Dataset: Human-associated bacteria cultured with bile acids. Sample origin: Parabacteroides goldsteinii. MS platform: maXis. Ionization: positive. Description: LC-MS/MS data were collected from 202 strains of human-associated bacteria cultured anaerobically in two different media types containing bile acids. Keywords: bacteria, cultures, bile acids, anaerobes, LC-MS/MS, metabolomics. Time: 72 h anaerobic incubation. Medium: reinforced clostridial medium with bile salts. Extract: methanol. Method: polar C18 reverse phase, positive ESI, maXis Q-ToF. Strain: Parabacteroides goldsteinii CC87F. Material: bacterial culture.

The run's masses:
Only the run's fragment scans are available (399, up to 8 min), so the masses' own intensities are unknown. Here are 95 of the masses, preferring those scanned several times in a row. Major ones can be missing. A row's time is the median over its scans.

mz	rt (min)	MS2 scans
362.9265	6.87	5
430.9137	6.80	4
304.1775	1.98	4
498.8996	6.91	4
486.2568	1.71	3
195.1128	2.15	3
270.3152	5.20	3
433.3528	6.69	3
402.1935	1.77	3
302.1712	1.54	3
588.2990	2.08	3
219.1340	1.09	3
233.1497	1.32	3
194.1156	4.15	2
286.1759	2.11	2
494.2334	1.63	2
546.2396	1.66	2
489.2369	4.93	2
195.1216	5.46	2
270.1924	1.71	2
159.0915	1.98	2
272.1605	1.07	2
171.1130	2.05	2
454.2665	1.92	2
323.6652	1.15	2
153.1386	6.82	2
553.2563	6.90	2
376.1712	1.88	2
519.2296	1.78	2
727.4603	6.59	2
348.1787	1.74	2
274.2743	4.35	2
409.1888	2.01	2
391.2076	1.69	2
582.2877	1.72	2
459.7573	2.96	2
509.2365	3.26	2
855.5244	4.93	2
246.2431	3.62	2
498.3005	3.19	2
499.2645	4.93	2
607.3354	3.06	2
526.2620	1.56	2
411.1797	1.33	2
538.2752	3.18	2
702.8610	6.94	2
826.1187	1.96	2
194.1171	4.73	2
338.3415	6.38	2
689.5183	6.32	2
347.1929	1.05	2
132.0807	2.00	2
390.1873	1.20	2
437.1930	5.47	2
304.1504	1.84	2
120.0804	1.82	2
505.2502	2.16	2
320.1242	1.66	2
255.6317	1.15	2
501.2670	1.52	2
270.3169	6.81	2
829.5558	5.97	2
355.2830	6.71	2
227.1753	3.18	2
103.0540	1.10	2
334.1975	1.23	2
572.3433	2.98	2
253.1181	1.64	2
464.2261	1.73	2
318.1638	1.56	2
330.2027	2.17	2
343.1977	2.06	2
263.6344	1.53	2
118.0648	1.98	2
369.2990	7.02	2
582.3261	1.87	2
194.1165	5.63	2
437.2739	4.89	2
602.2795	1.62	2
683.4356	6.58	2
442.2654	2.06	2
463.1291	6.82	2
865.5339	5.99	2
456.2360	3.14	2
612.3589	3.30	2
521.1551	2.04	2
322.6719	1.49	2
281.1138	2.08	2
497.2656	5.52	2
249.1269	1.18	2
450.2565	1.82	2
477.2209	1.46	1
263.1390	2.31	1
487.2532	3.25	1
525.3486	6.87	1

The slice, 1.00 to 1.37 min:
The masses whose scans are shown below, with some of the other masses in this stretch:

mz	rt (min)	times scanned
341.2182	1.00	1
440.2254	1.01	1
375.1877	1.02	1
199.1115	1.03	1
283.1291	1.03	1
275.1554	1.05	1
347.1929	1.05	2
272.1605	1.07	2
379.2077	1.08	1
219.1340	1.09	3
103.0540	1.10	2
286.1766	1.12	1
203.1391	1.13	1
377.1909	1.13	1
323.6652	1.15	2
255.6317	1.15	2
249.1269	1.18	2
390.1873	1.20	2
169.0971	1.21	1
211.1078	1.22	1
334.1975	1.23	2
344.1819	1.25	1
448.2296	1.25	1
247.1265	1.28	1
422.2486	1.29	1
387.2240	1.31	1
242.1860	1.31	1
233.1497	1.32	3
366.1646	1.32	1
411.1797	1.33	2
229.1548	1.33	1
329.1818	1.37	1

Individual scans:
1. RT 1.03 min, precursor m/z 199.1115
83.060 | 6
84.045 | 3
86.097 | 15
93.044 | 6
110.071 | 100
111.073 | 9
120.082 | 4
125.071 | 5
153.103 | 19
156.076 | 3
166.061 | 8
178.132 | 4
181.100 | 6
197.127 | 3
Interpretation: Unassigned.

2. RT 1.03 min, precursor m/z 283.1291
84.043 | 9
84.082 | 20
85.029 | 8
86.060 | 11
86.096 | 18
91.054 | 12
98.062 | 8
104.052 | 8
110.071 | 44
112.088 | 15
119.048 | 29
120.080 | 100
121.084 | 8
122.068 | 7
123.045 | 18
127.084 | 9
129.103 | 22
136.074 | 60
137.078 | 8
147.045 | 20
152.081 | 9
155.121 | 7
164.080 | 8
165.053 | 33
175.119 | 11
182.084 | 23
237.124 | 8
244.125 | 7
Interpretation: Tentatively Thr-Tyr, CC(O)C(N)C(=O)NC(Cc1ccc(O)cc1)C(=O)O or a related isomer (C13H18N2O5, [M+H]+).
Candidates for C13H18N2O5 [M+H]+, with the chance of each:
- Thr-Tyr, CC(O)C(N)C(=O)NC(Cc1ccc(O)cc1)C(=O)O (0.40)
- something else (0.60)
Peak assignments:
- 237.124 = C12H17N2O3+ loss of CH2O2
- 182.084 = C12H10N2+•
- 147.045 = C9H7O2+ loss of C4H12N2O3
- 129.103 = C6H13N2O+ loss of C7H6O4
- 120.080 = C8H10N+ loss of C5H9NO5
- 119.048 = C8H7O+ loss of C5H12N2O4
- 91.054 = C7H7+ loss of C6H12N2O5
- 86.096 = C5H12N+ loss of C8H7NO5
- 86.060 = C4H8NO+ loss of C9H11NO4
- 85.029 = C4H5O2+ loss of C9H14N2O3

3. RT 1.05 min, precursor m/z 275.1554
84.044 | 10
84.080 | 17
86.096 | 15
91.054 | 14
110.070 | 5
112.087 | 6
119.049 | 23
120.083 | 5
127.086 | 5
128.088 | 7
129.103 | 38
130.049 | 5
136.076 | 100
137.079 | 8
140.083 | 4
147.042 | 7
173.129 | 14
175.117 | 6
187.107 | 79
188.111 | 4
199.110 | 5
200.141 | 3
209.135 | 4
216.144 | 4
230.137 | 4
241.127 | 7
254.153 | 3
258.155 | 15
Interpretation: Low-mass fragments fit 129.103 C6H13N2O+, 91.054 C7H7+, 86.096 C5H12N+, 84.080 C5H10N+.

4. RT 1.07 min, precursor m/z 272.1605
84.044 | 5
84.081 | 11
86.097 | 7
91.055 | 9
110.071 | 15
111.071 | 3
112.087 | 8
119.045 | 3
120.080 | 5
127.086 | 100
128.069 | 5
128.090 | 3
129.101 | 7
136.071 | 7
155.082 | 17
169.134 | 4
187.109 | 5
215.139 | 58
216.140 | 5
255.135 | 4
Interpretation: Tentatively Gly-Pro-Val, CC(C)C(NC(=O)C1CCCN1C(=O)CN)C(=O)O or a related isomer (C12H21N3O4, [M+H]+).
Peak assignments:
- 215.139 = C10H19N2O3+ loss of C2H3NO
- 169.134 = C9H17N2O+ loss of C3H5NO3
- 155.082 = C7H11N2O2+ loss of C5H11NO2
- 136.071 = C3H10N3O3+ loss of C9H12O
- 127.086 = C6H11N2O+ loss of C6H11NO3
- 120.080 = C8H10N+ loss of C4H12N2O4
- 112.087 = C5H10N3+ loss of C7H12O4
- 110.071 = C5H8N3+ loss of C7H14O4
- 91.055 = C7H7+ loss of C5H15N3O4
- 84.081 = C5H10N+ loss of C7H12N2O4
- 84.044 = C4H6NO+ loss of C8H16N2O3

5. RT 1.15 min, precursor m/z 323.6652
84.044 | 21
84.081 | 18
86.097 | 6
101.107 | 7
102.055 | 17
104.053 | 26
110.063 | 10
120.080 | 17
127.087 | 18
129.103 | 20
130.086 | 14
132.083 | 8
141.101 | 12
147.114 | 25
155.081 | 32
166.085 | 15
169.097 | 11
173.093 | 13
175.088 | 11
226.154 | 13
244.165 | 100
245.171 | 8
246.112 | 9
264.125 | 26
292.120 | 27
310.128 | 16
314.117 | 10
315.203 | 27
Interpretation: Low-mass fragments fit 102.055 C4H8NO2+, 101.107 C5H13N2+, 84.081 C5H10N+, 84.044 C4H6NO+.

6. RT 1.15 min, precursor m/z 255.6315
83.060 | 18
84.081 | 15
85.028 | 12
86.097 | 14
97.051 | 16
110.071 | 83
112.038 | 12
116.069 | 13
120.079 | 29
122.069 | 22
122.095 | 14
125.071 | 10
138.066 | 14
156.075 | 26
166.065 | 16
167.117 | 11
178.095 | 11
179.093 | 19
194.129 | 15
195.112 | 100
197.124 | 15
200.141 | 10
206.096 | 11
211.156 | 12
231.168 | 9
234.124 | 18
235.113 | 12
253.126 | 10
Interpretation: Unknown.

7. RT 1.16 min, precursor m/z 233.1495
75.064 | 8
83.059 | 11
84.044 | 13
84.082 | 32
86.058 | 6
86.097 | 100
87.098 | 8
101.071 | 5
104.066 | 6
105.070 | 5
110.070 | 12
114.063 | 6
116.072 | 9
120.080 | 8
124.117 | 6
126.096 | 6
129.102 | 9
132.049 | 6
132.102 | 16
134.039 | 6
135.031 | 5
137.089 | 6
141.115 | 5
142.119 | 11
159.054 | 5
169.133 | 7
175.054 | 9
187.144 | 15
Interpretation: Ion C10H21N2O4+, likely [M+H]+ of C10H20N2O4; structure open. Likely class: Carboxylic acids and derivatives.
Peak assignments:
- 187.144 = C9H19N2O2+ loss of CH2O2
- 169.133 = C9H17N2O+ loss of CH2O2 + H2O
- 132.102 = C6H14NO2+ loss of C4H7NO2
- 129.102 = C6H13N2O+ loss of C4H8O3
- 120.080 = C8H10N+
- 105.070 = C8H9+
- 101.071 = C4H9N2O+ loss of C6H12O3
- 86.097 = C5H12N+ loss of C5H9NO4
- 84.044 = C4H6NO+ loss of C6H15NO3

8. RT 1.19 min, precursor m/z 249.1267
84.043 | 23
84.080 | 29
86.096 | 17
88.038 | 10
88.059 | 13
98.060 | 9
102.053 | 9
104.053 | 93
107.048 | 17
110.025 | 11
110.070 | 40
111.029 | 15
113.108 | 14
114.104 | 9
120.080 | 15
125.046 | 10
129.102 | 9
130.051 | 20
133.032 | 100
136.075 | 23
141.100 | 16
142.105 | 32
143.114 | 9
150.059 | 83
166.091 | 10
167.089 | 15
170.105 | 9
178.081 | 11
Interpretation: Tentative composition C10H21N2O3S+. Likely class: Carboxylic acids and derivatives.
Candidates for C10H20N2O3S [M+H]+, with the chance of each:
- 2-(5-aminopentanoylamino)-4-methylsulfanylbutanoic acid, CSCCC(NC(=O)CCCCN)C(=O)O (0.06)
- 2-(butan-2-ylcarbamoylamino)-4-methylsulfanylbutanoic acid, CCC(C)NC(=O)NC(CCSC)C(=O)O (0.05)
- 2-(4-aminopentanoylamino)-4-methylsulfanylbutanoic acid, CSCCC(NC(=O)CCC(C)N)C(=O)O (in silico) (0.04)
- CSCCC(NC(=O)NCC(C)C)C(=O)O (0.03)
- something else (0.82)
Peak assignments:
- 150.059 = C5H12NO2S+ loss of C5H9NO
- 136.075 = C8H10NO+
- 133.032 = C5H9O2S+ loss of C5H12N2O
- 129.102 = C6H13N2O+ loss of C4H8O2S
- 125.046 = C6H7NO2+•
- 120.080 = C8H10N+
- 113.108 = C6H13N2+ loss of C4H8O3S
- 107.048 = C7H7O+
- 104.053 = C4H10NS+ loss of C6H11NO3
- 98.060 = C5H8NO+ loss of C5H13NO2S
- 86.096 = C5H12N+ loss of C5H9NO3S
- 84.080 = C5H10N+ loss of C5H11NO3S

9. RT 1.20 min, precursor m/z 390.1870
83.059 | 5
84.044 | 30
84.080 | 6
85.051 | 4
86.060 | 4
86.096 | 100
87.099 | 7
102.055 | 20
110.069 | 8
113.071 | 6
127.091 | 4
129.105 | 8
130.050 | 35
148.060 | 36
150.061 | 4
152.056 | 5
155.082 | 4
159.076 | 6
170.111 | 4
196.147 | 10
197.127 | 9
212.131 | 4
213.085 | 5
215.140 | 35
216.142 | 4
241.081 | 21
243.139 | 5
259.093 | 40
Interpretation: Tentatively Leu-Glu-Glu, CC(C)CC(N)C(=O)NC(CCC(=O)O)C(=O)NC(CCC(=O)O)C(=O)O or a related isomer (C16H27N3O8, [M+H]+). Likely class: Polypeptides.
Candidates for C16H27N3O8 [M+H]+, with the chance of each:
- Leu-Glu-Glu, CC(C)CC(N)C(=O)NC(CCC(=O)O)C(=O)NC(CCC(=O)O)C(=O)O (0.40)
- Ile-Glu-Glu, CCC(C)C(N)C(=O)NC(CCC(=O)O)C(=O)NC(CCC(=O)O)C(=O)O (0.06)
- something else (0.54)
Peak assignments:
- 259.093 = C10H15N2O6+ loss of C6H13NO2
- 241.081 = C10H13N2O5+ loss of C6H15NO3
- 215.140 = C10H19N2O3+ loss of C6H9NO5
- 159.076 = C6H11N2O3+
- 155.082 = C7H11N2O2+
- 152.056 = C4H10NO5+
- 148.060 = C5H10NO4+
- 130.050 = C5H8NO3+
- 113.071 = C5H9N2O+
- 102.055 = C4H8NO2+
- 86.096 = C5H12N+
- 84.080 = C5H10N+
- 84.044 = C4H6NO+

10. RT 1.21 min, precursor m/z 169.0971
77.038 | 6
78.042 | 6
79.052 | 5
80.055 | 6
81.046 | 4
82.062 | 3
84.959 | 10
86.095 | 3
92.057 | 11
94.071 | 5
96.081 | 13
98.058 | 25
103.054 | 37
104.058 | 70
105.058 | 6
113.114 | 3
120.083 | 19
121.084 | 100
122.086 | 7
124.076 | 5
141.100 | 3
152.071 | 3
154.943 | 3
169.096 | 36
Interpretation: Tentative composition C8H13N2O2+.

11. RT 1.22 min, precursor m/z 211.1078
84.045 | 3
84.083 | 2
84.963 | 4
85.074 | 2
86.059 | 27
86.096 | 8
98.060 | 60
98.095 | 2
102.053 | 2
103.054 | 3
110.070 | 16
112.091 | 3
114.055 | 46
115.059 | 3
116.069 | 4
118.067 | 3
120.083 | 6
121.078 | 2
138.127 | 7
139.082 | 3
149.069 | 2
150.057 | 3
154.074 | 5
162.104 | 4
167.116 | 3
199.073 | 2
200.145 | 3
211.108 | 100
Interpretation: Tentatively Cyclic-Pro-hyp, O=C1C2CC(O)CN2C(=O)C2CCCN12 or a related isomer (C10H14N2O3, [M+H]+).
Peak assignments:
- 211.108 = C10H15N2O3+ precursor
- 114.055 = C5H8NO2+ loss of C5H7NO
- 103.054 = C8H7+ loss of C2H8N2O3
- 98.060 = C5H8NO+ loss of C5H7NO2
- 86.096 = C5H12N+ loss of C5H3NO3
- 86.059 = C4H8NO+ loss of C6H7NO2
- 84.045 = C4H6NO+ loss of C6H9NO2

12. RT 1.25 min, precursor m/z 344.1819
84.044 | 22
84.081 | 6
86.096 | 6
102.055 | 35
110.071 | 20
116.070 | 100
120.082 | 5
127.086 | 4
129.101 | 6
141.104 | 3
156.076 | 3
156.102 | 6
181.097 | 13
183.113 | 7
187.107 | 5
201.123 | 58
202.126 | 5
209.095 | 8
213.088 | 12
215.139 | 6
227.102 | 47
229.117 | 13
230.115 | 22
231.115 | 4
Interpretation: Tentatively Val-Glu-Pro, CC(C)C(N)C(=O)NC(CCC(=O)O)C(=O)N1CCCC1C(=O)O or a related isomer (C15H25N3O6, [M+H]+). Likely class: Carboxylic acids and derivatives.
Peak assignments:
- 227.102 = C10H15N2O4+ loss of C5H11NO2
- 215.139 = C10H19N2O3+ loss of C5H7NO3
- 213.088 = C9H13N2O4+ loss of C6H13NO2
- 201.123 = C9H17N2O3+ loss of C6H9NO3
- 187.107 = C8H15N2O3+ loss of C7H11NO3
- 183.113 = C9H15N2O2+ loss of C6H11NO4
- 181.097 = C9H13N2O2+ loss of C6H13NO4
- 156.102 = C8H14NO2+ loss of C7H12N2O4
- 129.101 = C6H13N2O+
- 116.070 = C5H10NO2+
- 110.071 = C5H8N3+
- 102.055 = C4H8NO2+
- 86.096 = C5H12N+
- 84.081 = C5H10N+
- 84.044 = C4H6NO+

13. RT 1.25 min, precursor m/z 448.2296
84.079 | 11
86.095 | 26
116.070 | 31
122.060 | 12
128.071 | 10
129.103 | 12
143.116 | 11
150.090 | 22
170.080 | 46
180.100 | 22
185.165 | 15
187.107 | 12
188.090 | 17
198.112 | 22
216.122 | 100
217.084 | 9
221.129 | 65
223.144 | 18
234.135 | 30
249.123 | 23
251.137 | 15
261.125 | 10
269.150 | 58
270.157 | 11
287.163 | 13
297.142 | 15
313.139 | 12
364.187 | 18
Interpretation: Ion C19H34N3O9+, likely [M+H]+ of C19H33N3O9; structure open.
Candidates for C19H33N3O9 [M+H]+, with the chance of each:
- CC(NC(=O)C(NCC(=O)C(O)C(O)C(O)CO)C(C)C)C(=O)N1CCCC1C(=O)O (in silico) (0.18)
- something else (0.82)
Peak assignments:
- 364.187 = C18H26N3O5+
- 313.139 = C14H21N2O6+ loss of C5H13NO3
- 270.157 = C13H22N2O4+•
- 269.150 = C13H21N2O4+ loss of C6H13NO5
- 234.135 = C10H20NO5+
- 223.144 = C12H19N2O2+
- 221.129 = C12H17N2O2+
- 216.122 = C10H18NO4+
- 198.112 = C10H16NO3+
- 187.107 = C8H15N2O3+
- 185.165 = C10H21N2O+
- 170.080 = C8H12NO3+
- 129.103 = C6H13N2O+
- 128.071 = C6H10NO2+
- 122.060 = C7H8NO+
- 116.070 = C5H10NO2+
- 86.095 = C5H12N+

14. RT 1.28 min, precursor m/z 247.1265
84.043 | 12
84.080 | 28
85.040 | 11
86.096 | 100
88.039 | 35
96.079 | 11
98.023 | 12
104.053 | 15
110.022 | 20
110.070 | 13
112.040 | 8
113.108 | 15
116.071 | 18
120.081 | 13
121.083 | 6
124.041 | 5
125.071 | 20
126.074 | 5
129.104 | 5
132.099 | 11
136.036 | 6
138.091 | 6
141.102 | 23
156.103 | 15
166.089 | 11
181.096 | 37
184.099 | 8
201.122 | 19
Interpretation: Low-mass fragments fit 120.081 C8H10N+, 110.070 C5H8N3+, 98.023 C4H4NO2+, 88.039 C3H6NO2+, 86.096 C5H12N+, 84.080 C5H10N+.

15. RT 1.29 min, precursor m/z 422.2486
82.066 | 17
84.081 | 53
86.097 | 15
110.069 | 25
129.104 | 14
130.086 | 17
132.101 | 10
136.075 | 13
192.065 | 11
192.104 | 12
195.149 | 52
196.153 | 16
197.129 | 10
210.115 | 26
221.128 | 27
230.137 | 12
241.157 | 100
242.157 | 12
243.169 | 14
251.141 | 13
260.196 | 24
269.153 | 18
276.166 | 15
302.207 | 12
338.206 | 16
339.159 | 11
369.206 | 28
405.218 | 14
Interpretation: Tentative composition C18H36N3O8+.
Peak assignments:
- 338.206 = C17H28N3O4+
- 302.207 = C14H28N3O4+ loss of C4H8O4
- 260.196 = C12H26N3O3+ loss of C6H10O5
- 241.157 = C15H19N3+•
- 230.137 = C11H20NO4+ loss of C7H16N2O4
- 221.128 = C12H17N2O2+
- 210.115 = C14H14N2+•
- 197.129 = C10H17N2O2+
- 195.149 = C11H19N2O+
- 192.065 = C10H10NO3+
- 136.075 = C8H10NO+
- 130.086 = C6H12NO2+
- 86.097 = C5H12N+
- 84.081 = C5H10N+
- 82.066 = C5H8N+

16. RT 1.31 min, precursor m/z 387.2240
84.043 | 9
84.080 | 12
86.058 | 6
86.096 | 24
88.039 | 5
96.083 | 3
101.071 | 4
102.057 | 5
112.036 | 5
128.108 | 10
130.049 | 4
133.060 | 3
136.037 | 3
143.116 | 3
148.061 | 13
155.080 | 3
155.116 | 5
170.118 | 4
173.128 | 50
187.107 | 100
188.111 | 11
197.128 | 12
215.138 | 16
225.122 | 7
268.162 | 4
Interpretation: Tentative composition C17H31N4O6+.
Peak assignments:
- 225.122 = C11H17N2O3+ loss of C6H14N2O3
- 215.138 = C10H19N2O3+ loss of C7H12N2O3
- 197.128 = C10H17N2O2+ loss of C7H14N2O4
- 187.107 = C8H15N2O3+
- 173.128 = C8H17N2O2+
- 148.061 = C5H10NO4+
- 101.071 = C4H9N2O+
- 88.039 = C3H6NO2+
- 86.096 = C5H12N+
- 84.080 = C5H10N+

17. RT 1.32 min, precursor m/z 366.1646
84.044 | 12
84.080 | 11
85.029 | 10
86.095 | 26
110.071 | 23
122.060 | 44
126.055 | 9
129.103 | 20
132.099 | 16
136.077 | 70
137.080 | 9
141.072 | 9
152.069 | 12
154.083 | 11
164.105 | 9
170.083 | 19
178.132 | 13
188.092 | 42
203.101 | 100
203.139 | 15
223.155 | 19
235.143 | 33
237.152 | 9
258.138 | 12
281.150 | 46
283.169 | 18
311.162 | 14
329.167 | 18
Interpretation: Appears at about the same time as scan 12, and the two masses fit one molecule, C15H25N3O6, as [M+H]+ there and [M+Na]+ here. That would make the ion C15H25N3NaO6+.
Peak assignments:
- 311.162 = C15H23N2O5+ loss of H2NNaO
- 281.150 = C14H21N2O4+ loss of CH4NNaO2
- 235.143 = C13H19N2O2+ loss of C2H6NNaO4
- 223.155 = C10H23O5+ loss of C5H2N3NaO
- 203.139 = C9H19N2O3+ loss of C6H6NNaO3
- 188.092 = C8H14NO4+ loss of C7H11N2NaO2
- 170.083 = C11H10N2+•
- 164.105 = C8H15NNaO+
- 154.083 = C3H12N3O4+
- 129.103 = C6H13N2O+
- 126.055 = C6H8NO2+
- 122.060 = C7H8NO+
- 110.071 = C5H8N3+
- 85.029 = C4H5O2+
- 84.080 = C5H10N+
- 84.044 = C4H6NO+

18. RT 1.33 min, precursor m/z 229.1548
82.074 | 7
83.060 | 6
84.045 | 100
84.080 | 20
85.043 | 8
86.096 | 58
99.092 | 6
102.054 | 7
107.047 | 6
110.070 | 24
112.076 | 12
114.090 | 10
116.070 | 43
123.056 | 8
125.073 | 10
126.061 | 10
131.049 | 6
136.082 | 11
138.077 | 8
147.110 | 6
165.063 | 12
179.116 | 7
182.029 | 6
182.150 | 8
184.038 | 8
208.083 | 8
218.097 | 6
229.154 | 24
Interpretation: Ion C11H21N2O3+, likely [M+H]+ of C11H20N2O3; structure open.
Peak assignments:
- 229.154 = C11H21N2O3+ precursor
- 123.056 = C6H7N2O+
- 116.070 = C5H10NO2+ loss of C6H11NO
- 112.076 = C6H10NO+ loss of C5H11NO2
- 99.092 = C5H11N2+ loss of C6H10O3
- 86.096 = C5H12N+ loss of C6H9NO3
- 84.080 = C5H10N+ loss of C6H11NO3
- 84.045 = C4H6NO+ loss of C7H15NO2
- 83.060 = C4H7N2+ loss of C7H14O3

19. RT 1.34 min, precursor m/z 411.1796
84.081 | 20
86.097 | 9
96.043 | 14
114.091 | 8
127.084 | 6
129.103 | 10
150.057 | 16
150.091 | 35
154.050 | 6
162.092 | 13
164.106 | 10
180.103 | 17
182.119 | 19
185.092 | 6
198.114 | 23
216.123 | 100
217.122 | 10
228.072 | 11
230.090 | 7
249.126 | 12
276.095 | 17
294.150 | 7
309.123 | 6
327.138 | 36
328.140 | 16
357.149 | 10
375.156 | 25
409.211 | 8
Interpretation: Ion C16H31N2O8S+, likely [M+H]+ of C16H30N2O8S; structure open.
Candidates for C16H30N2O8S [M+H]+, with the chance of each:
- CSCCC(NC(=O)C(NCC(=O)C(O)C(O)C(O)CO)C(C)C)C(=O)O (in silico) (0.09)
- CSCCC(NC(=O)C(NCC1(O)OCC(O)C(O)C1O)C(C)C)C(=O)O (in silico) (0.04)
- something else (0.87)
Peak assignments:
- 375.156 = C16H27N2O6S+ loss of 2 H2O
- 357.149 = C16H25N2O5S+ loss of 3 H2O
- 327.138 = C15H23N2O4S+
- 276.095 = C10H16N2O7+•
- 249.126 = C10H21N2O3S+ loss of C6H10O5
- 228.072 = C6H14NO8+ loss of C10H17NS
- 217.122 = C14H17O2+
- 216.123 = C10H18NO4+ loss of C6H13NO4S
- 198.114 = C10H16NO3+
- 185.092 = C8H13N2O3+
- 180.103 = C10H14NO2+
- 164.106 = C10H14NO+
- 162.092 = C10H12NO+
- 154.050 = C7H8NO3+
- 150.091 = C9H12NO+
- 129.103 = C6H13N2O+
- 114.091 = C6H12NO+
- 86.097 = C5H12N+
- 84.081 = C5H10N+

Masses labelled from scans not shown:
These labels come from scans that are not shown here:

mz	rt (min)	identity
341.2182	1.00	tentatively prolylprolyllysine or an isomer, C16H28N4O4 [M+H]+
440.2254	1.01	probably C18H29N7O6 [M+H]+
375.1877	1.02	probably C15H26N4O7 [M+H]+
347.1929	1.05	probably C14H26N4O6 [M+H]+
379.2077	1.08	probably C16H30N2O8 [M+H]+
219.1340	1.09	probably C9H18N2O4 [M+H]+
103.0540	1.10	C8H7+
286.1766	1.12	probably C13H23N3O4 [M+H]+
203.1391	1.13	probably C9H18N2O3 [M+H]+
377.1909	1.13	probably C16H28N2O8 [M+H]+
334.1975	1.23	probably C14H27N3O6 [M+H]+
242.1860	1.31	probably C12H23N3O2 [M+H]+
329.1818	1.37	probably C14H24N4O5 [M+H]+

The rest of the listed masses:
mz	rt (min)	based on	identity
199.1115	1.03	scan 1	no label
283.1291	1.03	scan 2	tentatively Thr-Tyr or an isomer, C13H18N2O5 [M+H]+
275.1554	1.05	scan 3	no label
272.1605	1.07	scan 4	tentatively Gly-Pro-Val or an isomer, C12H21N3O4 [M+H]+
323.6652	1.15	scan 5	no label
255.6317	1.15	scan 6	no label
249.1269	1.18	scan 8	tentatively C10H21N2O3S+
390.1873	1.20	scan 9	tentatively Leu-Glu-Glu or an isomer, C16H27N3O8 [M+H]+
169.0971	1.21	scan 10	tentatively C8H13N2O2+
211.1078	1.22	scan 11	tentatively Cyclic-Pro-hyp or an isomer, C10H14N2O3 [M+H]+
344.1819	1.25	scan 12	tentatively Val-Glu-Pro or an isomer, C15H25N3O6 [M+H]+
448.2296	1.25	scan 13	probably C19H33N3O9 [M+H]+
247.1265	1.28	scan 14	no label
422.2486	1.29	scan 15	tentatively C18H36N3O8+
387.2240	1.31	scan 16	tentatively C17H31N4O6+
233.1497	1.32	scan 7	probably C10H20N2O4 [M+H]+
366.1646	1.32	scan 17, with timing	probably [M+Na]+ of the molecule that gives 344.1819 (tentatively Val-Glu-Pro or an isomer)
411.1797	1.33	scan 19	probably C16H30N2O8S [M+H]+
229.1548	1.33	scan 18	probably C11H20N2O3 [M+H]+

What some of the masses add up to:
- At 1.25 min, 2 masses probably come from one molecule, tentatively Val-Glu-Pro or an isomer (C15H25N3O6): 344.1819 [M+H]+ and 366.1646 [M+Na]+.